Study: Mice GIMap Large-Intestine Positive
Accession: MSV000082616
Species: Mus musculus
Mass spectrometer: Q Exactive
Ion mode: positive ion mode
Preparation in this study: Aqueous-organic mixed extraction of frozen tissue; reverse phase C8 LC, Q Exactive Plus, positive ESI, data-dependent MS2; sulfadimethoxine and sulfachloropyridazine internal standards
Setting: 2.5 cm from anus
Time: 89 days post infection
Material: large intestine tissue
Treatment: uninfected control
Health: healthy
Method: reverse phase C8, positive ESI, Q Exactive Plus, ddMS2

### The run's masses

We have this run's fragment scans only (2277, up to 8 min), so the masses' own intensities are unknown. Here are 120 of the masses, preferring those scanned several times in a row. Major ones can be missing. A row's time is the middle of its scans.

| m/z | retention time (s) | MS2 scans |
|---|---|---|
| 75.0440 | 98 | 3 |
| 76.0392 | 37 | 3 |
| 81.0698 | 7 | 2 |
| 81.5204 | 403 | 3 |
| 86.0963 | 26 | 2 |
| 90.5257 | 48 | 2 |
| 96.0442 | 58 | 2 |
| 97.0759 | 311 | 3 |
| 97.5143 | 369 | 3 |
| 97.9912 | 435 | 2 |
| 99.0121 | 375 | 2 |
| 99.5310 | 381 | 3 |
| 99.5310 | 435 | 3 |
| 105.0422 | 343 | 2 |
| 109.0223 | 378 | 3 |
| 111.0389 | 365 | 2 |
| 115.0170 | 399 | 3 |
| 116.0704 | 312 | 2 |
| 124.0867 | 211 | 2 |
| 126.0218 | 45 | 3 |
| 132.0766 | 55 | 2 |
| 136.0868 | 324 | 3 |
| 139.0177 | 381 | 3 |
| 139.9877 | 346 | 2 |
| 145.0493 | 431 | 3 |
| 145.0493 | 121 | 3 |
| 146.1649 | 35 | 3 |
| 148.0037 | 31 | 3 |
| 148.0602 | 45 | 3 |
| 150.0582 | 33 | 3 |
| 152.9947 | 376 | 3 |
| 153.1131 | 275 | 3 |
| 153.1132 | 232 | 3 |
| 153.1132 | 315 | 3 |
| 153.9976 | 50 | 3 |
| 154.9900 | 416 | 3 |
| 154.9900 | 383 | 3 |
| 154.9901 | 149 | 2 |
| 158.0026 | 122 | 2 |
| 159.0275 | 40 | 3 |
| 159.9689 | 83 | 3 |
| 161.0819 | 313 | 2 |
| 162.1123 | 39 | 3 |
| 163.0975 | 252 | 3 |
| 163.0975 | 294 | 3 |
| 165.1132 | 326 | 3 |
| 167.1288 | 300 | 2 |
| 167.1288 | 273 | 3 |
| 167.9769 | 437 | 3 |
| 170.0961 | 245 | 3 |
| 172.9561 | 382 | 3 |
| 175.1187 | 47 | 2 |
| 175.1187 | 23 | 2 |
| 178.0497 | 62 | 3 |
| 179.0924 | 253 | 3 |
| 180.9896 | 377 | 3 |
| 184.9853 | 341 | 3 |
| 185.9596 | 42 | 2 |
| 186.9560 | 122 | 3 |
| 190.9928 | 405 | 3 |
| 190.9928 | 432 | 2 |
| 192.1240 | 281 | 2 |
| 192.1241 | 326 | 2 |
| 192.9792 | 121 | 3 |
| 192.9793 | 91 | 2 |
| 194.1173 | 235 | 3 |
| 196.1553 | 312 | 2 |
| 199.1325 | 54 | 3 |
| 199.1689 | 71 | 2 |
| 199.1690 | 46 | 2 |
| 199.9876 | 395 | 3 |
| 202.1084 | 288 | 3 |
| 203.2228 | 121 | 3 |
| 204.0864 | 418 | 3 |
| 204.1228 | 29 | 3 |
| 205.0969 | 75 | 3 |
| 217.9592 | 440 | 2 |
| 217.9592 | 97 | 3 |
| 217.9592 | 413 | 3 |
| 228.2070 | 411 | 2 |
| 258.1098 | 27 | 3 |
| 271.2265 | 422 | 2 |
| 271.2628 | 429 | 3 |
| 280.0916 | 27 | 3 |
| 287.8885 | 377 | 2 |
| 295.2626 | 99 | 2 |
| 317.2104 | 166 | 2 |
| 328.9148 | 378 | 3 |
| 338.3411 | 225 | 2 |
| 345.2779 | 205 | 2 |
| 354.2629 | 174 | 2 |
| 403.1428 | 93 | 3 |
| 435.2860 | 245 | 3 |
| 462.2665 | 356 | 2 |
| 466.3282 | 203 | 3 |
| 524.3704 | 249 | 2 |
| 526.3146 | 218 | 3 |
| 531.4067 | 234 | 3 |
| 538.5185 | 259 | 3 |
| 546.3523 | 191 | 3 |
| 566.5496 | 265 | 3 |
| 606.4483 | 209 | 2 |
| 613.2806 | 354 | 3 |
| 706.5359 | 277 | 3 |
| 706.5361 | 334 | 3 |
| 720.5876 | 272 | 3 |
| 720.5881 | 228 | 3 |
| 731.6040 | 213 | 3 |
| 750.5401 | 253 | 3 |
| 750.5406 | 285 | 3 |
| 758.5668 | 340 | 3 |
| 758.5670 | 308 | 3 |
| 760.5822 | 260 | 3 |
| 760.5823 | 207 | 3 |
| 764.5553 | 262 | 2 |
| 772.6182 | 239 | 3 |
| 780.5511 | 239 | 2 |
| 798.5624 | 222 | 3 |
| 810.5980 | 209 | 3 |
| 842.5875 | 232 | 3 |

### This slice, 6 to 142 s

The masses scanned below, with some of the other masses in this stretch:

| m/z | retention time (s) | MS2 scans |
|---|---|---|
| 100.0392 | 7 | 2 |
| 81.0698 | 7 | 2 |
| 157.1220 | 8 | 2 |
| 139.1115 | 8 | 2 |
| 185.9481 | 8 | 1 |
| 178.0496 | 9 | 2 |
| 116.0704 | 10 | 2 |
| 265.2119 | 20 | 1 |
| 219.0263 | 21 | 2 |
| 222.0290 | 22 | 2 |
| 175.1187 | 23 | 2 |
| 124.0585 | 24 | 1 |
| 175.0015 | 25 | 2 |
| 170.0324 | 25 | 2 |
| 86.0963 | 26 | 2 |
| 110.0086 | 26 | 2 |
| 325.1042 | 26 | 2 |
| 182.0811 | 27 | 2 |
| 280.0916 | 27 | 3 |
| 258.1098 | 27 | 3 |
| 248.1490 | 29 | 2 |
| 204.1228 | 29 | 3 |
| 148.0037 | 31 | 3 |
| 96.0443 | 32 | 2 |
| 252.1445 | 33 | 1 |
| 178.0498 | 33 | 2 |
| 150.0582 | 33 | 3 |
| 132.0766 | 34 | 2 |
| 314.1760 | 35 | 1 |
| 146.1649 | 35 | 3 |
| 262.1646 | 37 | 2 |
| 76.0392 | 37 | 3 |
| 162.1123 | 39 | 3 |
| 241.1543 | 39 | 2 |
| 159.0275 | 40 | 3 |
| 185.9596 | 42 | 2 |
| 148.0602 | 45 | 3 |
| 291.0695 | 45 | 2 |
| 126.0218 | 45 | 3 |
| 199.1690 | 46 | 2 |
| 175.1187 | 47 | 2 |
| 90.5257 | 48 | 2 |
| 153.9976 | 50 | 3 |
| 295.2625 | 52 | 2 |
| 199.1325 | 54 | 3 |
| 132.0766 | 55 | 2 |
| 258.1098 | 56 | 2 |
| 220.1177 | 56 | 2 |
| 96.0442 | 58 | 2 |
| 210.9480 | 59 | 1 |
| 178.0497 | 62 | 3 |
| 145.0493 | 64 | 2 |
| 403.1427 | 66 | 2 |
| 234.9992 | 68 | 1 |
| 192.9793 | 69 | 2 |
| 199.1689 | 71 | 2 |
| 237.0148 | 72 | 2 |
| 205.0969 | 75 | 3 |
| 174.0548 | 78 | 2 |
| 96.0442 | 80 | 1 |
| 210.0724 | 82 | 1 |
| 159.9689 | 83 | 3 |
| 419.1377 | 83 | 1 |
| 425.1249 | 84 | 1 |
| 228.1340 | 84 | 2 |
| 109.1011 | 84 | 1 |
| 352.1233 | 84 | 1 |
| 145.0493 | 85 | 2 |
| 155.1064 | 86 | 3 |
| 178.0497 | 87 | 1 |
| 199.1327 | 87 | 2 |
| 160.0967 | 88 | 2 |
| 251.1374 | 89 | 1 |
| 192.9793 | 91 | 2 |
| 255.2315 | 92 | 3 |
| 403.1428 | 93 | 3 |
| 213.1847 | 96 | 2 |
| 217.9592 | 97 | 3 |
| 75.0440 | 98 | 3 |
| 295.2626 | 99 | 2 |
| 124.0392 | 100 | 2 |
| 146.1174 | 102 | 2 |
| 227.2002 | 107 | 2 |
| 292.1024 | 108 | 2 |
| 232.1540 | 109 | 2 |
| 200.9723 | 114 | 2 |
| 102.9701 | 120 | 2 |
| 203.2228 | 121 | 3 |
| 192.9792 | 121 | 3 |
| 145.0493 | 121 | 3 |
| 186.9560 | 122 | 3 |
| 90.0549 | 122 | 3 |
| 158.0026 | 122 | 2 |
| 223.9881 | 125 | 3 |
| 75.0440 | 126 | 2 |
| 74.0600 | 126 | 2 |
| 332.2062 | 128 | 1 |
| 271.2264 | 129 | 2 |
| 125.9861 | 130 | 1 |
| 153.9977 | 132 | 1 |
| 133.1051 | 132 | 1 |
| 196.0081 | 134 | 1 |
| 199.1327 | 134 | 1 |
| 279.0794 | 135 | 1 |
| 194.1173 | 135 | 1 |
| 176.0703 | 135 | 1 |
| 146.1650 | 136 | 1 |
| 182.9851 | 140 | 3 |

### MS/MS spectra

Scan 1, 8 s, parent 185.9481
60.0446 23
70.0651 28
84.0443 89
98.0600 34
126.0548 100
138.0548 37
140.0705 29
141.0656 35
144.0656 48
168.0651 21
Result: Formula: undetermined. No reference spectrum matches.

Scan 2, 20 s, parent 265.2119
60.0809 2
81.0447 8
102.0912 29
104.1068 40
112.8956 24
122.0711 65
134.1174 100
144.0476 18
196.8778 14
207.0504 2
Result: Low-mass fragments fit 134.1174 C6H16NO2+, 122.0711 C6H8N3+, 104.1068 C5H14NO+, 102.0912 C5H12NO+. Formula: undetermined. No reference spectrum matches.

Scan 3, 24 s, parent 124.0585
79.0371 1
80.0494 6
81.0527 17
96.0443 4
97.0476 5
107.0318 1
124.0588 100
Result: Tentative composition C6H7N2O+. The selected precursor is its M+1 isotope peak.

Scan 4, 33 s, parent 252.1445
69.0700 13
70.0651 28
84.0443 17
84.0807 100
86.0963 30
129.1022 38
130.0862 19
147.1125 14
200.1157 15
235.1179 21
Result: Neutral losses: NH3 to 235.1179. Low-mass fragments fit 147.1125 C6H15N2O2+, 130.0862 C6H12NO2+, 129.1022 C6H13N2O+, 86.0963 C5H12N+, 84.0807 C5H10N+, 70.0651 C4H8N+, 69.0700 C5H9+. Ranked ion formulas (unconfirmed): C11H18N5O2+ 0.45. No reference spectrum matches.

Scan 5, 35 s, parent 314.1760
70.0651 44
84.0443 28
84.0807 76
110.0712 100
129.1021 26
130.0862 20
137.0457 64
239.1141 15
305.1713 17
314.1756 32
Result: Low-mass fragments fit 137.0457 C5H5N4O+, 130.0862 C6H12NO2+, 129.1021 C6H13N2O+, 110.0712 C5H8N3+, 84.0807 C5H10N+, 84.0443 C4H6NO+, 70.0651 C4H8N+. Formula: undetermined. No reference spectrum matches.

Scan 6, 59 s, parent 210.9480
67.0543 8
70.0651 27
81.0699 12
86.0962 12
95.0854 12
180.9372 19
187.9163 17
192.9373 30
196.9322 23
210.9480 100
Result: Neutral losses: H2O to 192.9373, CH2O to 180.9372. Formula: undetermined. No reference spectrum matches.

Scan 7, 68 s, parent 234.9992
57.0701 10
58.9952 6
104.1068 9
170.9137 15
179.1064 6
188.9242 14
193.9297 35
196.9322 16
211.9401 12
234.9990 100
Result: C10H7N2OS2+; most likely C10H6N2OS2 as [M+H]+. No structure assigned.

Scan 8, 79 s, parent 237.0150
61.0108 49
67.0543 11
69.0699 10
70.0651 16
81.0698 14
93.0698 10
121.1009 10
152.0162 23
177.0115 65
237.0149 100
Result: C10H9N2OS2+; most likely C10H8N2OS2 as [M+H]+. No structure assigned. Estimated probability 0.94. Likely class: Benzothiazoles.
Peaks: 237.0149 C10H9N2OS2+ (precursor) | 177.0115 C8H5N2OS+ loss of C2H4S | 152.0162 C7H6NOS+ loss of C3H3NS | 61.0108 C2H5S+ loss of C8H4N2OS
Structure candidates for C10H8N2OS2 [M+H]+, most likely first: 2-(4,5-dihydro-1,3-thiazol-2-yl)-1,3-benzothiazol-6-ol, Oc1ccc2nc(C3=NCCS3)sc2c1 (0.52) | 2-(4,5-dihydro-1,3-thiazol-2-yl)-1,2-benzothiazol-3-one, O=c1c2ccccc2sn1C1=NCCS1 (0.04) | 2-(4,5-dihydro-1,3-thiazol-2-yl)-1,3-benzothiazol-4-ol, Oc1cccc2sc(C3=NCCS3)nc12 (0.04) | other (0.40)

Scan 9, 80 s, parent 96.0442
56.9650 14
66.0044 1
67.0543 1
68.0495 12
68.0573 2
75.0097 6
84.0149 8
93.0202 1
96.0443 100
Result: The ion is C5H6NO+. May be an in-source fragment.

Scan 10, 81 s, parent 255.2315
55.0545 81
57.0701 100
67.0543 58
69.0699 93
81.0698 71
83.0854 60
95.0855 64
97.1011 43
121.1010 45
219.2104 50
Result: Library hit: 16-hydroxypalmitic acid; C16H32O3; [M+H-H2O]+; O=C(O)CCCCCCCCCCCCCCCO. In shorthand, FA 16:0;O. Branching and double-bond position are not determined by this spectrum.
Peaks: 219.2104 C16H27+ loss of 2 H2O | 121.1010 C9H13+ | 97.1011 C7H13+ loss of C9H18O2 | 95.0855 C7H11+ loss of C9H20O2 | 83.0854 C6H11+ loss of C10H20O2 | 81.0698 C6H9+ loss of C10H22O2 | 69.0699 C5H9+ loss of C11H22O2 | 67.0543 C5H7+ loss of C11H24O2 | 57.0701 C4H9+ loss of C12H22O2 | 55.0545 C4H7+

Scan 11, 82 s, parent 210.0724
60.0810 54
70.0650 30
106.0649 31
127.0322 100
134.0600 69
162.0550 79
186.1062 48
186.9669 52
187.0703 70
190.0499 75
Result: Low-mass fragments fit 70.0650 C4H8N+, 60.0810 C3H10N+. Formula: undetermined. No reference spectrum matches.

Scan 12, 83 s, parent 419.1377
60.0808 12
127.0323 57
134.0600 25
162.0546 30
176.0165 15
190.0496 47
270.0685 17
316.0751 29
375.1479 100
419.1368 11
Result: Neutral losses: CO2 to 375.1479. Ranked ion formulas (unconfirmed): C19H23N4O5S+ 0.78. Top candidate: [M+H]+ of C19H22N4O5S. Assuming C19H23N4O5S+: assigned product ions: 375.1479 C18H23N4O3S+, 316.0751 C15H14N3O3S+, 270.0685 C14H12N3OS+, 190.0496 C10H8NO3+, 176.0165 C9H6NOS+, 162.0546 C9H8NO2+, 134.0600 C8H8NO+, 127.0323 C5H7N2S+, 60.0808 C3H10N+. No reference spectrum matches.

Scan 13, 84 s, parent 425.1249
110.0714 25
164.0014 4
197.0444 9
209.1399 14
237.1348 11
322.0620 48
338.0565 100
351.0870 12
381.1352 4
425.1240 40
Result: Low-mass fragments fit 110.0714 C5H8N3+. Ranked ion formulas (unconfirmed): C19H22N4NaO4S+ 0.12. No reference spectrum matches.

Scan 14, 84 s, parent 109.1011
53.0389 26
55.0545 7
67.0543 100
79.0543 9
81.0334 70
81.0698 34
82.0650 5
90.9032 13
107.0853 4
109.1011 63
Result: The ion is C8H13+. Estimated probability 1.00.
Peaks: 109.1011 C8H13+ (precursor) | 81.0698 C6H9+ loss of C2H4 | 79.0543 C6H7+ loss of C2H6 | 67.0543 C5H7+ loss of C3H6 | 55.0545 C4H7+ loss of C4H6 | 53.0389 C4H5+ loss of C4H8

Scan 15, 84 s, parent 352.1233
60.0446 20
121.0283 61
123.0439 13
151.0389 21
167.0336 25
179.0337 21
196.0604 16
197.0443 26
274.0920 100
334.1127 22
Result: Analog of Aceneuramic acid (CC(=O)NC(C(O)CC(=O)C(=O)O)C(O)C(O)C(O)CO); mass difference +42.0106, +C2H2O. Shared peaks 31, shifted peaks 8. Likely C13H21NO10, observed as [M+H]+. Suggests an acetyl group added. The scaffold is a hypothesis.
Peaks: 334.1127 C13H20NO9+ loss of H2O | 274.0920 C11H16NO7+ loss of C2H6O3 | 179.0337 C9H7O4+ | 167.0336 C8H7O4+ | 151.0389 C8H7O3+ | 123.0439 C7H7O2+ | 121.0283 C7H5O2+ | 60.0446 C2H6NO+

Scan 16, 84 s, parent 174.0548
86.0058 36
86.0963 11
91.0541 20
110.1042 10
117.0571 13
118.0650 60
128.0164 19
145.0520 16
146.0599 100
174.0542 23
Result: The ion is C10H8NO2+. Estimated probability 0.99.
Peaks: 174.0542 C10H8NO2+ (precursor) | 146.0599 C9H8NO+ loss of CO | 145.0520 C9H7NO+• | 118.0650 C8H8N+ loss of C2O2 | 117.0571 C8H7N+• | 91.0541 C7H7+ loss of C3HNO2
Structure candidates for C10H9NO3 [M+H-H2O]+, most likely first: 5-hydroxyindole-3-acetic acid, O=C(O)Cc1c[nH]c2ccc(O)cc12 (0.17) | other (0.83)

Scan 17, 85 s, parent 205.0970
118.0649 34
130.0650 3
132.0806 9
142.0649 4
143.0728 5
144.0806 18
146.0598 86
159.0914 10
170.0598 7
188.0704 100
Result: C11H12N2O2, seen as [M+H]+. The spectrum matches Tryptophan, c1ccc2[nH]cc(CC(N)C(=O)O)c2c1 (MSI level 2). The isomer O=C(O)CNCc1c[nH]c2ccccc12 fits about as well.
Peaks: 188.0704 C11H10NO2+ loss of NH3 | 170.0598 C11H8NO+ loss of H2O + NH3 | 159.0914 C10H11N2+ loss of CH2O2 | 146.0598 C9H8NO+ loss of C2H5NO | 144.0806 C10H10N+ loss of CH3NO2 | 142.0649 C10H8N+ loss of CH5NO2 | 132.0806 C9H10N+ loss of C2H3NO2 | 130.0650 C9H8N+ loss of C2H5NO2 | 118.0649 C8H8N+ loss of C3H5NO2

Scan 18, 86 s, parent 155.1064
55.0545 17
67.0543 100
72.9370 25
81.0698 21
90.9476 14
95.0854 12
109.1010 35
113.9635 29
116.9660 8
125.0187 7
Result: C9H15O2+; most likely C9H14O2 as [M+H]+. No structure assigned. Estimated probability 0.94.
Peaks: 109.1010 C8H13+ loss of CH2O2 | 95.0854 C7H11+ loss of C2H4O2 | 81.0698 C6H9+ loss of C3H6O2 | 67.0543 C5H7+ loss of C4H8O2 | 55.0545 C4H7+ loss of C5H8O2
Structure candidates for C9H14O2 [M+H]+, most likely first: 2-nonen-4-olide, CCCCCC1C=CC(=O)O1 (0.12) | other (0.88)

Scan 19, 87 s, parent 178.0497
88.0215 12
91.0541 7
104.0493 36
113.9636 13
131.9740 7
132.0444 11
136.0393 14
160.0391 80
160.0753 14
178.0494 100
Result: The ion is C9H8NO3+. Estimated probability 0.92.
Peaks: 178.0494 C9H8NO3+ (precursor) | 160.0391 C9H6NO2+ loss of H2O | 136.0393 C7H6NO2+ loss of C2H2O | 132.0444 C8H6NO+ loss of CH2O2 | 104.0493 C7H6N+ loss of C2H2O3 | 91.0541 C7H7+ loss of C2HNO3
Structure candidates, most likely first: N-Acetyl Mesalazine, CC(=O)Nc1ccc(O)c(C(=O)O)c1 as [M+H-H2O]+ (0.23) | 2-hydroxy-1H-indole-3-carboxylic acid, O=C(O)c1c(O)[nH]c2ccccc12 as [M+H]+ (0.04) | Dermadin, [C-]#[N+]C1=CC2OC2(C=CC(=O)O)C1 as [M+H]+ (0.03) | other (0.70)

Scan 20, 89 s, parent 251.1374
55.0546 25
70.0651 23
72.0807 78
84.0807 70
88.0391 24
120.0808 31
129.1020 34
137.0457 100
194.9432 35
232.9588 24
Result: Low-mass fragments fit 129.1020 C6H13N2O+, 120.0808 C8H10N+, 88.0391 C3H6NO2+, 84.0807 C5H10N+, 72.0807 C4H10N+, 70.0651 C4H8N+, 55.0546 C4H7+. Formula: undetermined. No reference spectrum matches.

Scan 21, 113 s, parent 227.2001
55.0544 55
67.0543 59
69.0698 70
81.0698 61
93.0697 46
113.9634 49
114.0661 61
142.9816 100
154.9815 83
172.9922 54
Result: Low-mass fragments fit 81.0698 C6H9+, 69.0698 C5H9+, 67.0543 C5H7+, 55.0544 C4H7+. Formula: undetermined. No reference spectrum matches.

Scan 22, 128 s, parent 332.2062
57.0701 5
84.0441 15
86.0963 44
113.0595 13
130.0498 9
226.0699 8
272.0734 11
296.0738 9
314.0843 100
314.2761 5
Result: Tentative composition C16H30NO6+. A better scan would help confirm this.

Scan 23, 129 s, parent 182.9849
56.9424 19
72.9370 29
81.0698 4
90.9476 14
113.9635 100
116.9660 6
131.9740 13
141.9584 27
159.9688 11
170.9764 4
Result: Reads as inorganic or metal-containing ion. Estimated probability 0.80.

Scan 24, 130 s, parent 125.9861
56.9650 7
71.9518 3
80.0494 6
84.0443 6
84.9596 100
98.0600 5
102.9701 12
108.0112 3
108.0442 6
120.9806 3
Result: Reads as calcium adduct ion (CaC3H4NO2+). Estimated probability 0.65.

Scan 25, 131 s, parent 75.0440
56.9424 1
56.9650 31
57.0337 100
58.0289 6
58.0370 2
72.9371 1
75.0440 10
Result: C3H7O2+; most likely C3H6O2 as [M+H]+. No structure assigned. Estimated probability 0.98.
Peaks: 75.0440 C3H7O2+ (precursor) | 57.0337 C3H5O+ loss of H2O
Structure candidates, most likely first: propionate, CCC(=O)O as [M+H]+ (0.21) | Reuterin, O=CCCO as [M+H]+ (0.13) | Hydroxyacetone, CC(=O)CO as [M+H]+ (0.11) | Glycerol, OCC(O)CO as [M+H-H2O]+ (0.05) | other (0.50)

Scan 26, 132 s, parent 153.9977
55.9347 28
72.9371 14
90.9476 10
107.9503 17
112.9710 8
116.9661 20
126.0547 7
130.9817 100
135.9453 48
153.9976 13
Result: Reads as inorganic or metal-containing ion. A better scan would help confirm this. Estimated probability 0.78.

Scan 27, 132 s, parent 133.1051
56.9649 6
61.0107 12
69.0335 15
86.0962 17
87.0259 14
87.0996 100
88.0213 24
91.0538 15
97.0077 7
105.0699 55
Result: The ion is C6H14NO2+. The selected precursor is its M+1 isotope peak.

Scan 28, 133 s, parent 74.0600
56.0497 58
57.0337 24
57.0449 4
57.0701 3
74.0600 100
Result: [M+H]+ of C3H7NO; best candidate, uncertain: Aminoacetone, CC(=O)CN. Estimated probability 0.52.
Peaks: 74.0600 C3H8NO+ (precursor) | 57.0337 C3H5O+ loss of NH3 | 56.0497 C3H6N+ loss of H2O
Structure candidates for C3H7NO [M+H]+, most likely first: Aminoacetone, CC(=O)CN (0.52) | other (0.48)

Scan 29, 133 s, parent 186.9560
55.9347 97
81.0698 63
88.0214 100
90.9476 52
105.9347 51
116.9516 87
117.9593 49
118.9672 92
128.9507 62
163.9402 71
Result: Reads as inorganic or metal-containing ion. Estimated probability 0.80.

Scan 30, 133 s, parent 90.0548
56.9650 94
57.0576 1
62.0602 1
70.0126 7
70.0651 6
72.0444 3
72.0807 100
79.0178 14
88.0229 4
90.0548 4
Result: The ion is C3H8NO2+. Much of the strong signal is not assigned to this ion.

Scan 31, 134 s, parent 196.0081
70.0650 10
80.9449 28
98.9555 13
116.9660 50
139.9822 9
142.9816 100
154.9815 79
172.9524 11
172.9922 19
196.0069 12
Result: Reads as inorganic or metal-containing ion. Estimated probability 0.80.

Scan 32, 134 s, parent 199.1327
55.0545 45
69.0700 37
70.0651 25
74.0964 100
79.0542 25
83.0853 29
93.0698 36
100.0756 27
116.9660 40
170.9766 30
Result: Low-mass fragments fit 93.0698 C7H9+, 83.0853 C6H11+, 79.0542 C6H7+, 74.0964 C4H12N+, 69.0700 C5H9+, 55.0545 C4H7+. Formula: undetermined. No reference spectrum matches.

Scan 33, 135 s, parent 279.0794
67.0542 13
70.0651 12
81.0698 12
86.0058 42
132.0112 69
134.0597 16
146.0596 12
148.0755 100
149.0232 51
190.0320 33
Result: [M+H]+ of C13H14N2O3S, probably O=C(O)C1CSC(Cc2c[nH]c3ccc(O)cc23)N1. Estimated probability 0.72.
Peaks: 190.0320 C10H8NOS+ loss of C3H7NO2 | 149.0232 C8H5O3+ loss of C5H10N2S | 148.0755 C9H10NO+ loss of C4H5NO2S | 146.0596 C9H8NO+ loss of C4H7NO2S | 134.0597 C8H8NO+ loss of C5H7NO2S | 132.0112 C4H6NO2S+ loss of C9H9NO | 86.0058 C3H4NS+ loss of C10H11NO3 | 81.0698 C6H9+ loss of C7H6N2O3S | 70.0651 C4H8N+ | 67.0542 C5H7+
Structure candidates for C13H14N2O3S [M+H]+, most likely first: O=C(O)C1CSC(Cc2c[nH]c3ccc(O)cc23)N1 (0.72) | other (0.28)

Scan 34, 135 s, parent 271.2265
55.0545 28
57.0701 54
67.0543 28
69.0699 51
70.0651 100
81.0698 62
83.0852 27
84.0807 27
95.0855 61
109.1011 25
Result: Low-mass fragments fit 109.1011 C8H13+, 95.0855 C7H11+, 83.0852 C6H11+, 81.0698 C6H9+, 70.0651 C4H8N+, 69.0699 C5H9+, 67.0543 C5H7+, 57.0701 C4H9+, 55.0545 C4H7+. Formula: undetermined. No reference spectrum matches.

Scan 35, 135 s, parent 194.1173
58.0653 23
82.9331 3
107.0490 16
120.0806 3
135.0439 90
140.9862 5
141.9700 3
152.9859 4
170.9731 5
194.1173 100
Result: [M]+ of C11H16NO2; best candidate, uncertain: (4-carboxyphenyl)methyl-trimethylazanium, C[N+](C)(C)Cc1ccc(C(=O)O)cc1. Estimated probability 0.56.
Peaks: 194.1173 C11H16NO2+ (precursor) | 135.0439 C8H7O2+ loss of C3H9N | 107.0490 C7H7O+ loss of C4H9NO | 58.0653 C3H8N+ loss of C8H8O2
Structure candidates for C11H16NO2 [M]+, most likely first: (4-carboxyphenyl)methyl-trimethylazanium, C[N+](C)(C)Cc1ccc(C(=O)O)cc1 (0.56) | (3-carboxyphenyl)methyl-trimethylazanium, C[N+](C)(C)Cc1cccc(C(=O)O)c1 (0.06) | other (0.38)

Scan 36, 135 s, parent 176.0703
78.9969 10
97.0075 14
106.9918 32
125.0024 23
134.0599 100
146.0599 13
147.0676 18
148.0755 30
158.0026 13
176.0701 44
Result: [M+H]+ of C10H9NO2, probably 5-Hydroxyindoleacetaldehyde, O=CCc1c[nH]c2ccc(O)cc12. Estimated probability 0.77.
Peaks: 176.0701 C10H10NO2+ (precursor) | 148.0755 C9H10NO+ loss of CO | 147.0676 C9H9NO+• | 146.0599 C9H8NO+ loss of CH2O | 134.0599 C8H8NO+ loss of C2H2O
Structure candidates for C10H9NO2 [M+H]+, most likely first: 5-Hydroxyindoleacetaldehyde, O=CCc1c[nH]c2ccc(O)cc12 (0.77) | other (0.23)

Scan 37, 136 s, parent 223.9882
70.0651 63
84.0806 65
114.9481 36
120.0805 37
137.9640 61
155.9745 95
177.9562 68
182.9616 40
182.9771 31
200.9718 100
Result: Reads as inorganic or metal-containing ion. Estimated probability 0.65.

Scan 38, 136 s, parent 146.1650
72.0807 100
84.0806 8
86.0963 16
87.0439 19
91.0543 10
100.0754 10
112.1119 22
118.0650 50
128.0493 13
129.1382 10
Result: Likely spermidine, NCCCCNCCCN or a close isomer (C7H19N3, [M+H]+). Estimated probability 0.88. Likely class: Organonitrogen compounds.
Peaks: 129.1382 C7H17N2+ loss of NH3 | 86.0963 C5H12N+ loss of C2H8N2 | 72.0807 C4H10N+ loss of C3H10N2
Structure candidates for C7H19N3 [M+H]+, most likely first: spermidine, NCCCCNCCCN (0.49) | other (0.51)

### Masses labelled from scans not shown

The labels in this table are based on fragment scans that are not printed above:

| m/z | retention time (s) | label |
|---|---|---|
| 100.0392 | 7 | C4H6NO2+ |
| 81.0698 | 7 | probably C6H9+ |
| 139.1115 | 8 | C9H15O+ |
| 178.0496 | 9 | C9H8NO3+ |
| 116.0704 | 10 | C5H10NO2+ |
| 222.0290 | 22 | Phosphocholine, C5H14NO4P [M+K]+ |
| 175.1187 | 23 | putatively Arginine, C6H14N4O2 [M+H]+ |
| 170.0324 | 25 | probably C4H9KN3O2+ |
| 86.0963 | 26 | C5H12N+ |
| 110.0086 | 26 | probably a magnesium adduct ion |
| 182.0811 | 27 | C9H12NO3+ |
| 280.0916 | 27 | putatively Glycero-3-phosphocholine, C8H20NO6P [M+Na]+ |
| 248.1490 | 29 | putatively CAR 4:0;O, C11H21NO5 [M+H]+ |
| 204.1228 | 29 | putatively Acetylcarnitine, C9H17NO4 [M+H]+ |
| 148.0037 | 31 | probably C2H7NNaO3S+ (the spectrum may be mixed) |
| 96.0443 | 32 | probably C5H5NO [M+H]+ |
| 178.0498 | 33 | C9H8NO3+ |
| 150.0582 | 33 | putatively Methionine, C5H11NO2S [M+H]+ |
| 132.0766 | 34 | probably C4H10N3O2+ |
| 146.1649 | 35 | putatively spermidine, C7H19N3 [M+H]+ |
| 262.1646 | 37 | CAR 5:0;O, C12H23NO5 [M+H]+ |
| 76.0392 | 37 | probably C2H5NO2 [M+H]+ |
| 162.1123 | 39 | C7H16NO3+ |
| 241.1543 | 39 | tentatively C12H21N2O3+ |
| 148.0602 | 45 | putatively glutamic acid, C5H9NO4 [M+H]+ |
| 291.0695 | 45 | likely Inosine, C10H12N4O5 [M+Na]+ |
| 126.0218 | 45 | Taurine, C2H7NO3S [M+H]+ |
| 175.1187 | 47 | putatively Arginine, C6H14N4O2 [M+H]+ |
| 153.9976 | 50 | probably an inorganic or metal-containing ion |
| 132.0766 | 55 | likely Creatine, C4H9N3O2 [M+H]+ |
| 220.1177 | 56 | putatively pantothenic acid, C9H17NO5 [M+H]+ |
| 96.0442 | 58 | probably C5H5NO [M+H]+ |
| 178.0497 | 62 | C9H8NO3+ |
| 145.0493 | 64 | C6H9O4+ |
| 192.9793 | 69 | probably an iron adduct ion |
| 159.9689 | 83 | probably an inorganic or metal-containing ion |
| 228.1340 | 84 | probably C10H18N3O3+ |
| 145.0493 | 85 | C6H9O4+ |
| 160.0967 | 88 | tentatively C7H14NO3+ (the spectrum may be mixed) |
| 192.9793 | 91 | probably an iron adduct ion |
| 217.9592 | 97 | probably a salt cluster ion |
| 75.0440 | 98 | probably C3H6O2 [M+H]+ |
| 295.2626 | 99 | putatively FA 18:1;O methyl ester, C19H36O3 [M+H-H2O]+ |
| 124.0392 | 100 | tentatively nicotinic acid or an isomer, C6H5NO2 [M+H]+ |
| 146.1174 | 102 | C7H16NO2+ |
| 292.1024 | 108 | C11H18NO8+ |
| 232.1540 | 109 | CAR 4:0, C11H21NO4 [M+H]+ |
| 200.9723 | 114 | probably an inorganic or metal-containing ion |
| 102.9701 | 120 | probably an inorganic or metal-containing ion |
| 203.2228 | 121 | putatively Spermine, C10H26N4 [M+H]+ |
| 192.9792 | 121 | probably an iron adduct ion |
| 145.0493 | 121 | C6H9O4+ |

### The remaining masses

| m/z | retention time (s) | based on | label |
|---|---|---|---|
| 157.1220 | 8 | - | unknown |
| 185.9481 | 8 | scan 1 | unknown |
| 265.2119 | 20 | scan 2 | unknown |
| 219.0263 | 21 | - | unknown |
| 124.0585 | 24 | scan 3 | perhaps an isotope peak of C6H7N2O+ |
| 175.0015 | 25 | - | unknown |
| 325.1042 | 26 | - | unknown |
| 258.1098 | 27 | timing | probably [M+H]+ of the molecule that gives 280.0916 (putatively Glycero-3-phosphocholine) |
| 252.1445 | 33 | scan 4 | unknown |
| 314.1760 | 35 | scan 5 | unknown |
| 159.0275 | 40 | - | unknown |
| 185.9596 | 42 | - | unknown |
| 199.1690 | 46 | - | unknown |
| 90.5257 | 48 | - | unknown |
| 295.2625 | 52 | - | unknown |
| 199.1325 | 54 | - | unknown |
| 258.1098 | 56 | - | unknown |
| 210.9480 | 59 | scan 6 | unknown |
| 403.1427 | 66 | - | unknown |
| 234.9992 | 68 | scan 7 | probably C10H6N2OS2 [M+H]+ |
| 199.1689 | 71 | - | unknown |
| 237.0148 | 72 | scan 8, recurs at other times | probably C10H8N2OS2 [M+H]+ (perhaps background, or a peak's tail) |
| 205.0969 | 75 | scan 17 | putatively Tryptophan or an isomer, C11H12N2O2 [M+H]+ |
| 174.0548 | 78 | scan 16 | C10H8NO2+ |
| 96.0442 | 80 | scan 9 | probably C5H6NO+ |
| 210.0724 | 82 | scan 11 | unknown |
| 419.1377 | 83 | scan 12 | unknown |
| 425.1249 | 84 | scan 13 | unknown |
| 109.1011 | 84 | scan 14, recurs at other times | C8H13+ (perhaps background, or a peak's tail) |
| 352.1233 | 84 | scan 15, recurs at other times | probably C13H21NO10 [M+H]+ (perhaps background, or a peak's tail) |
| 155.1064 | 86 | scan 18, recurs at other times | probably C9H14O2 [M+H]+ (perhaps background, or a peak's tail) |
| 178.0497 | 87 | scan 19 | C9H8NO3+ |
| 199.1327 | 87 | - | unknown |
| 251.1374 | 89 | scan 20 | unknown |
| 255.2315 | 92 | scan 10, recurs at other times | putatively 16-hydroxypalmitic acid or an isomer, C16H32O3 [M+H-H2O]+ (perhaps background, or a peak's tail) |
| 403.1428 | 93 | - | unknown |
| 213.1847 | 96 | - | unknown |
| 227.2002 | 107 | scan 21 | unknown |
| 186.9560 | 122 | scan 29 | probably an inorganic or metal-containing ion |
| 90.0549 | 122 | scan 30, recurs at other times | probably C3H8NO2+ (the spectrum may be mixed) (perhaps background, or a peak's tail) |
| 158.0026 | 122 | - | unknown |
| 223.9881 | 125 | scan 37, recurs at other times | probably an inorganic or metal-containing ion (perhaps background, or a peak's tail) |
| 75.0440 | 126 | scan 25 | probably C3H6O2 [M+H]+ |
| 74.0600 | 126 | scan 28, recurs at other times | tentatively Aminoacetone, C3H7NO [M+H]+ (perhaps background, or a peak's tail) |
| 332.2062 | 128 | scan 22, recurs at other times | tentatively C16H30NO6+ (perhaps background, or a peak's tail) |
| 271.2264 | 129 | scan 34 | unknown |
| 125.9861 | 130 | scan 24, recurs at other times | probably a calcium adduct ion (perhaps background, or a peak's tail) |
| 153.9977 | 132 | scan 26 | probably an inorganic or metal-containing ion |
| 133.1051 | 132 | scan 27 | perhaps an isotope peak of C6H14NO2+ |
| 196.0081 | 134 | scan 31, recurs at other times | probably an inorganic or metal-containing ion (perhaps background, or a peak's tail) |
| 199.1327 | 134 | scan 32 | unknown |
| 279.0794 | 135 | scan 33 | likely O=C(O)C1CSC(Cc2c[nH]c3ccc(O)cc23)N1, C13H14N2O3S [M+H]+ |
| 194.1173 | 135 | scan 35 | tentatively (4-carboxyphenyl)methyl-trimethylazanium, C11H16NO2 [M]+, usually a lab contaminant |
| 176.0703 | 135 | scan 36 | likely 5-Hydroxyindoleacetaldehyde, C10H9NO2 [M+H]+ |
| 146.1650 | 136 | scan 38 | likely spermidine or an isomer, C7H19N3 [M+H]+ |
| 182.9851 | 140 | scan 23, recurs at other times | probably an inorganic or metal-containing ion (perhaps background, or a peak's tail) |

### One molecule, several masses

- At 27 s, 2 masses probably come from one molecule, putatively Glycero-3-phosphocholine (C8H20NO6P): 280.0916 [M+Na]+ and 258.1098 [M+H]+.